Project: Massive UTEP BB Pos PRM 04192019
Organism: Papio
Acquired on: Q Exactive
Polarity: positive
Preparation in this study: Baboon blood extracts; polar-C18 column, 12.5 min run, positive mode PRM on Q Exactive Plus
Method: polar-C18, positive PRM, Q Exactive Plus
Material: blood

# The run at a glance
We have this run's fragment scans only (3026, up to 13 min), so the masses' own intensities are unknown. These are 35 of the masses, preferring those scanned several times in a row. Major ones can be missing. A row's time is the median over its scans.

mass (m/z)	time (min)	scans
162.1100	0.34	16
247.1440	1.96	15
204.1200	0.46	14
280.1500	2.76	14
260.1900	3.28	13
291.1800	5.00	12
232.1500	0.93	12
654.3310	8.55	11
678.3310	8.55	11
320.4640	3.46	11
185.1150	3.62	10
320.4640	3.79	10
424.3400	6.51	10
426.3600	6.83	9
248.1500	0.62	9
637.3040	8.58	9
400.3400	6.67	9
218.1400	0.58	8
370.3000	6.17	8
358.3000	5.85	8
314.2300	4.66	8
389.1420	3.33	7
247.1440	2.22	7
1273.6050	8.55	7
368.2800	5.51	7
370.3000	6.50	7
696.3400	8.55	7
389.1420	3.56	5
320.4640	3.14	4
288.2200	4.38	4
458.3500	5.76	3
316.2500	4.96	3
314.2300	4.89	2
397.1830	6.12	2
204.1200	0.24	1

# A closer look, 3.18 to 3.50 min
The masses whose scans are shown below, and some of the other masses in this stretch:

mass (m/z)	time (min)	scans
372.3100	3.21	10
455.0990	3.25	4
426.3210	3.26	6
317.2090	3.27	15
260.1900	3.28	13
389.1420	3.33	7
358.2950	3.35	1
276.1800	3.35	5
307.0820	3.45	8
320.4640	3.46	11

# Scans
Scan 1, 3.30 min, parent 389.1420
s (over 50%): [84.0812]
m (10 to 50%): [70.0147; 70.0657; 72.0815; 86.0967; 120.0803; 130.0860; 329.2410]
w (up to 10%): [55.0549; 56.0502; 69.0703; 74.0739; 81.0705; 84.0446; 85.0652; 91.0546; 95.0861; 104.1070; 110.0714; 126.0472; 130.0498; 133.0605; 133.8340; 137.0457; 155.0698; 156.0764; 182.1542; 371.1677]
By mass alone: 104.1070 C5H14NO+, 95.0861 C7H11+, 91.0546 C7H7+, 86.0967 C5H12N+, 84.0812 C5H10N+, 84.0446 C4H6NO+, 81.0705 C6H9+, 72.0815 C4H10N+, 70.0657 C4H8N+, 69.0703 C5H9+, 56.0502 C3H6N+, 55.0549 C4H7+. Often a marker: 86.0967 (leucine or isoleucine immonium), 84.0812 (lysine or pipecolate immonium), 70.0657 (proline immonium); isomers are possible.

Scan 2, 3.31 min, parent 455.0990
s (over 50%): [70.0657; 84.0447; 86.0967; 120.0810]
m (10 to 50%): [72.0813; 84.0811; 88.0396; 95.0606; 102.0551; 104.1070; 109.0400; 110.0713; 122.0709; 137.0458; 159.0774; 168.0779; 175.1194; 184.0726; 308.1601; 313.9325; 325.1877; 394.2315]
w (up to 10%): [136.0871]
By mass alone: 120.0810 C8H10N+, 104.1070 C5H14NO+, 102.0551 C4H8NO2+, 95.0606 C5H7N2+, 88.0396 C3H6NO2+, 86.0967 C5H12N+, 84.0811 C5H10N+, 84.0447 C4H6NO+, 72.0813 C4H10N+, 70.0657 C4H8N+. Often a marker: 120.0810 (phenylalanine immonium), 84.0811 (lysine or pipecolate immonium), 84.0447 (glutamate or glutamine fragment); isomers are possible.

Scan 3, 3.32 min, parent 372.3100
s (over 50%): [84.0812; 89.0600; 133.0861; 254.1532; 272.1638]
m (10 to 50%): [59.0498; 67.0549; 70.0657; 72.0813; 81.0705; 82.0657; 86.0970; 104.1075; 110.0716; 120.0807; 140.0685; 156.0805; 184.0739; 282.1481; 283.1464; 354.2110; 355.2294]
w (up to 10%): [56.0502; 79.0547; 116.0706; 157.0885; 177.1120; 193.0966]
Best ion formula, uncertain: C21H42NO4+. This spectrum alone may not be enough to confirm it. Confidence 0.60.
Annotated peaks: 81.0705 = C6H9+ | 79.0547 = C6H7+ | 67.0549 = C5H7+ | 59.0498 = C3H7O+

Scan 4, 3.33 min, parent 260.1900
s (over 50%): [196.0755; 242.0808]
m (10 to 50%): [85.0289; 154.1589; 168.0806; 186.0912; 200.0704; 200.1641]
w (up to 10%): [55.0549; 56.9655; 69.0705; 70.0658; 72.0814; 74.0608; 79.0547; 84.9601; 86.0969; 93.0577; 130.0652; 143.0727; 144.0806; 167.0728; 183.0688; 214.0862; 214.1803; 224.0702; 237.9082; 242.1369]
By mass alone: 154.1589 C10H20N+, 72.0814 C4H10N+.

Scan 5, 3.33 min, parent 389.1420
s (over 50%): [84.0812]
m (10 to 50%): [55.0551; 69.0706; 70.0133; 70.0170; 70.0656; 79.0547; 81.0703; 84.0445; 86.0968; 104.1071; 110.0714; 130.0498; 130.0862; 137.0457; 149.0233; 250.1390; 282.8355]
By mass alone: 104.1071 C5H14NO+, 86.0968 C5H12N+, 84.0812 C5H10N+, 84.0445 C4H6NO+, 81.0703 C6H9+, 79.0547 C6H7+, 70.0656 C4H8N+, 69.0706 C5H9+, 55.0551 C4H7+. Often a marker: 86.0968 (leucine or isoleucine immonium), 84.0812 (lysine or pipecolate immonium), 84.0445 (glutamate or glutamine fragment); isomers are possible.

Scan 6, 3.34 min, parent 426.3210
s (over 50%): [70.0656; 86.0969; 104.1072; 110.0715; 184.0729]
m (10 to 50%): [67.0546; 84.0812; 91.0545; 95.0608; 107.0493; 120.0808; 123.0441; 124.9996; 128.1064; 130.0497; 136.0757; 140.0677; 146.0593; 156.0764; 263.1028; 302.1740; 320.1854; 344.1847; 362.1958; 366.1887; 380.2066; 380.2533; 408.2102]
By mass alone: 104.1072 C5H14NO+, 95.0608 C5H7N2+, 91.0545 C7H7+, 86.0969 C5H12N+, 84.0812 C5H10N+, 70.0656 C4H8N+, 67.0546 C5H7+. Often a marker: 104.1072 (choline), 91.0545 (benzyl or tropylium), 84.0812 (lysine or pipecolate immonium); isomers are possible.

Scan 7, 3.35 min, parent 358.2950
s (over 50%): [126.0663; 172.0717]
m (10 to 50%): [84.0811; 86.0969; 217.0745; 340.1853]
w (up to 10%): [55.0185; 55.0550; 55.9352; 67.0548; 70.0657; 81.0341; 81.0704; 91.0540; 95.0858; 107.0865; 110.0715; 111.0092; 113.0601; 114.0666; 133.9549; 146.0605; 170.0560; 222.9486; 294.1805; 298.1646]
Best ion formula, uncertain: C20H40NO4+. A better scan would help confirm this.

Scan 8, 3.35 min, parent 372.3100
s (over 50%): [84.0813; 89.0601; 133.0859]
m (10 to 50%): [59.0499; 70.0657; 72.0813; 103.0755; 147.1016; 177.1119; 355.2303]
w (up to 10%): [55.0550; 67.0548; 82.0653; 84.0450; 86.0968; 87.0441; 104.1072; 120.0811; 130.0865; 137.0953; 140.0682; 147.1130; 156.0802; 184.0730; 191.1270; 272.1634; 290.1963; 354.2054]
Best ion formula, uncertain: C21H42NO4+. Confidence 0.60.
Annotated peaks: 191.1270 = C9H19O4+ loss of C12H23N | 147.1016 = C7H15O3+ | 137.0953 = C9H13O+ | 130.0865 = C6H12NO2+ | 120.0811 = C8H10N+ | 103.0755 = C5H11O2+ | 86.0968 = C5H12N+ | 84.0813 = C5H10N+ | 84.0450 = C4H6NO+ | 82.0653 = C5H8N+ | 72.0813 = C4H10N+ | 70.0657 = C4H8N+ | 67.0548 = C5H7+ | 59.0499 = C3H7O+ | 55.0550 = C4H7+

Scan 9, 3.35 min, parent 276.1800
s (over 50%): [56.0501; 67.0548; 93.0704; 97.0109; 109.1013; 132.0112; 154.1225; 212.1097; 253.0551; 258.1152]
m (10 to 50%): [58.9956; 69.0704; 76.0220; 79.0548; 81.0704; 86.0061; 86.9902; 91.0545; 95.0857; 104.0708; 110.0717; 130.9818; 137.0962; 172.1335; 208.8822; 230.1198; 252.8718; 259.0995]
Ion formula C13H26NO5+; adduct and structure open. A better scan would help confirm this.

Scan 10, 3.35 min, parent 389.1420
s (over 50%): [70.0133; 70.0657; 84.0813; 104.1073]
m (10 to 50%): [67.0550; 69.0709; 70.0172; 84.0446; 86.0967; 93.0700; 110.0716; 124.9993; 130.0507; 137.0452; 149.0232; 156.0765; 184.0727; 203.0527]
By mass alone: 104.1073 C5H14NO+, 93.0700 C7H9+, 86.0967 C5H12N+, 84.0813 C5H10N+, 84.0446 C4H6NO+, 70.0657 C4H8N+, 69.0709 C5H9+, 67.0550 C5H7+. Often a marker: 104.1073 (choline), 84.0813 (lysine or pipecolate immonium), 84.0446 (glutamate or glutamine fragment); isomers are possible.

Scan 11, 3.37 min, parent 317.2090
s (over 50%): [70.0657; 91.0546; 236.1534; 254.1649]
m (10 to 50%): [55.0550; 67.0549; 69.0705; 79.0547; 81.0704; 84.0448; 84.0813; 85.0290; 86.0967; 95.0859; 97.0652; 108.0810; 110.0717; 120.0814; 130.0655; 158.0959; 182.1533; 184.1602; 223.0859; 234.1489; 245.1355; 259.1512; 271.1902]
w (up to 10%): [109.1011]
By mass alone: 108.0810 C7H10N+, 95.0859 C7H11+, 91.0546 C7H7+, 86.0967 C5H12N+, 85.0290 C4H5O2+, 84.0813 C5H10N+, 84.0448 C4H6NO+, 81.0704 C6H9+, 79.0547 C6H7+, 70.0657 C4H8N+, 69.0705 C5H9+, 67.0549 C5H7+, 55.0550 C4H7+. Often a marker: 91.0546 (benzyl or tropylium), 84.0813 (lysine or pipecolate immonium), 70.0657 (proline immonium); isomers are possible.

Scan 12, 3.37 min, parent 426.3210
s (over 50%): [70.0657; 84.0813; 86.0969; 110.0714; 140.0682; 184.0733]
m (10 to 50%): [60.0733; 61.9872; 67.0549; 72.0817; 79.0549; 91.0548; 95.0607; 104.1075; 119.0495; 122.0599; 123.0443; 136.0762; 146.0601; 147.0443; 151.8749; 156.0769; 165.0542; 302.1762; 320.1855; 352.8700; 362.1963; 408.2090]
By mass alone: 104.1075 C5H14NO+, 95.0607 C5H7N2+, 91.0548 C7H7+, 86.0969 C5H12N+, 84.0813 C5H10N+, 79.0549 C6H7+, 72.0817 C4H10N+, 70.0657 C4H8N+, 67.0549 C5H7+. Often a marker: 104.1075 (choline), 91.0548 (benzyl or tropylium), 84.0813 (lysine or pipecolate immonium); isomers are possible.

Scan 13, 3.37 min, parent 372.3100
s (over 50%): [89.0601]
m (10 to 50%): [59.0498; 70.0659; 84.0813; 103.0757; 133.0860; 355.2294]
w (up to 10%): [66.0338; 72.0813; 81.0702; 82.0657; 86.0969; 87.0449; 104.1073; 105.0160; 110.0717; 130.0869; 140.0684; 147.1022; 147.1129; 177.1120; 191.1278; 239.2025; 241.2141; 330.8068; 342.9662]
Best ion formula, uncertain: C21H42NO4+. Confidence 0.60.
Annotated peaks: 191.1278 = C9H19O4+ loss of C12H23N | 147.1022 = C7H15O3+ | 130.0869 = C6H12NO2+ | 104.1073 = C5H14NO+ | 103.0757 = C5H11O2+ | 87.0449 = C4H7O2+ | 86.0969 = C5H12N+ | 84.0813 = C5H10N+ | 82.0657 = C5H8N+ | 81.0702 = C6H9+ | 72.0813 = C4H10N+ | 70.0659 = C4H8N+ | 66.0338 = C4H4N+ | 59.0498 = C3H7O+

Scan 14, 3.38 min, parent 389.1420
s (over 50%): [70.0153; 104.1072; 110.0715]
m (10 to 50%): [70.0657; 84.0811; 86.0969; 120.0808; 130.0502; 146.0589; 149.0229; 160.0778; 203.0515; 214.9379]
By mass alone: 130.0502 C5H8NO3+, 104.1072 C5H14NO+, 86.0969 C5H12N+, 84.0811 C5H10N+, 70.0657 C4H8N+. Often a marker: 104.1072 (choline), 86.0969 (leucine or isoleucine immonium), 84.0811 (lysine or pipecolate immonium); isomers are possible.

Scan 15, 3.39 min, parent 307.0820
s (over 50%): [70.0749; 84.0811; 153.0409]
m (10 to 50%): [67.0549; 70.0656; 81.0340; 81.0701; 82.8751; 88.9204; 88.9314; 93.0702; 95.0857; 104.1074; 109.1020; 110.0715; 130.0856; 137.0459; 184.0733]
By mass alone: 109.1020 C8H13+, 104.1074 C5H14NO+, 95.0857 C7H11+, 93.0702 C7H9+, 84.0811 C5H10N+, 81.0701 C6H9+, 70.0656 C4H8N+, 67.0549 C5H7+. Often a marker: 104.1074 (choline), 84.0811 (lysine or pipecolate immonium), 70.0656 (proline immonium); isomers are possible.

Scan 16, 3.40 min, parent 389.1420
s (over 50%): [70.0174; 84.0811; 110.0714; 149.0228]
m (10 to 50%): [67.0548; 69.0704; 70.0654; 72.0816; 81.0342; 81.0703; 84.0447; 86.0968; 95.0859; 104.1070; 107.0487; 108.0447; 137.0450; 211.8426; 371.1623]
By mass alone: 104.1070 C5H14NO+, 95.0859 C7H11+, 86.0968 C5H12N+, 84.0811 C5H10N+, 84.0447 C4H6NO+, 81.0703 C6H9+, 72.0816 C4H10N+, 70.0654 C4H8N+, 69.0704 C5H9+, 67.0548 C5H7+. Often a marker: 104.1070 (choline), 86.0968 (leucine or isoleucine immonium), 84.0811 (lysine or pipecolate immonium); isomers are possible.

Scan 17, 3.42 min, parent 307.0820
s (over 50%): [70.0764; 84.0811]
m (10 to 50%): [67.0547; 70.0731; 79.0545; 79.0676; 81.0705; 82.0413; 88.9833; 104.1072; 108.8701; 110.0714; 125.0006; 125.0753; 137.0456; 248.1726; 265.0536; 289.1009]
By mass alone: 104.1072 C5H14NO+, 84.0811 C5H10N+, 81.0705 C6H9+, 79.0545 C6H7+, 67.0547 C5H7+. Often a marker: 104.1072 (choline), 84.0811 (lysine or pipecolate immonium); isomers are possible.

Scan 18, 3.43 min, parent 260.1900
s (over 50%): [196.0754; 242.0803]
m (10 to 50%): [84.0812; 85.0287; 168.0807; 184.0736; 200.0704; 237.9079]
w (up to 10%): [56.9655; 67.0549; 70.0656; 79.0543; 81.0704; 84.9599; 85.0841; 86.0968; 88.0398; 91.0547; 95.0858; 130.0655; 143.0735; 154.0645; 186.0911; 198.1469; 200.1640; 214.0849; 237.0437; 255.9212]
By mass alone: 95.0858 C7H11+, 86.0968 C5H12N+, 84.0812 C5H10N+, 81.0704 C6H9+, 70.0656 C4H8N+, 67.0549 C5H7+. Often a marker: 84.0812 (lysine or pipecolate immonium); isomers are possible.

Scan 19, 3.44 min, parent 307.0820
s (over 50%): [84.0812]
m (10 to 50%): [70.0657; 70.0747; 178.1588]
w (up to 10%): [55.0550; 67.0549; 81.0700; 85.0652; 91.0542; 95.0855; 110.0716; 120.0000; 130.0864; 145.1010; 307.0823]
Best ion formula, uncertain: C16H11N4O3+. This spectrum alone may not be enough to confirm it.

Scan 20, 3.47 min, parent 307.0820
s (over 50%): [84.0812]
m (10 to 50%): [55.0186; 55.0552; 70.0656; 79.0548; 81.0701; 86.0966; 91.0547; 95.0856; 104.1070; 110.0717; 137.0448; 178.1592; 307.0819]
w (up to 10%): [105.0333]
Best ion formula, uncertain: C16H11N4O3+. This spectrum alone may not be enough to confirm it.

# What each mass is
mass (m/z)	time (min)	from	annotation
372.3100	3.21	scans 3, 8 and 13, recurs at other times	tentatively C21H42NO4+ (perhaps background, or a peak's tail)
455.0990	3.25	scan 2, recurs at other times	unlabelled (perhaps background, or a peak's tail)
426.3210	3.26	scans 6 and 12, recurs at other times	unlabelled (perhaps background, or a peak's tail)
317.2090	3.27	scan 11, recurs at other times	unlabelled (perhaps background, or a peak's tail)
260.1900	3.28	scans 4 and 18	unlabelled
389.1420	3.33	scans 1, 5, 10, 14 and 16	unlabelled
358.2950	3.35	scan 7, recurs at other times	tentatively C20H40NO4+ (perhaps background, or a peak's tail)
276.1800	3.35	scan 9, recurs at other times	probably C13H26NO5+ (perhaps background, or a peak's tail)
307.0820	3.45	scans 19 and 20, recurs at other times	tentatively C16H11N4O3+ (perhaps background, or a peak's tail)
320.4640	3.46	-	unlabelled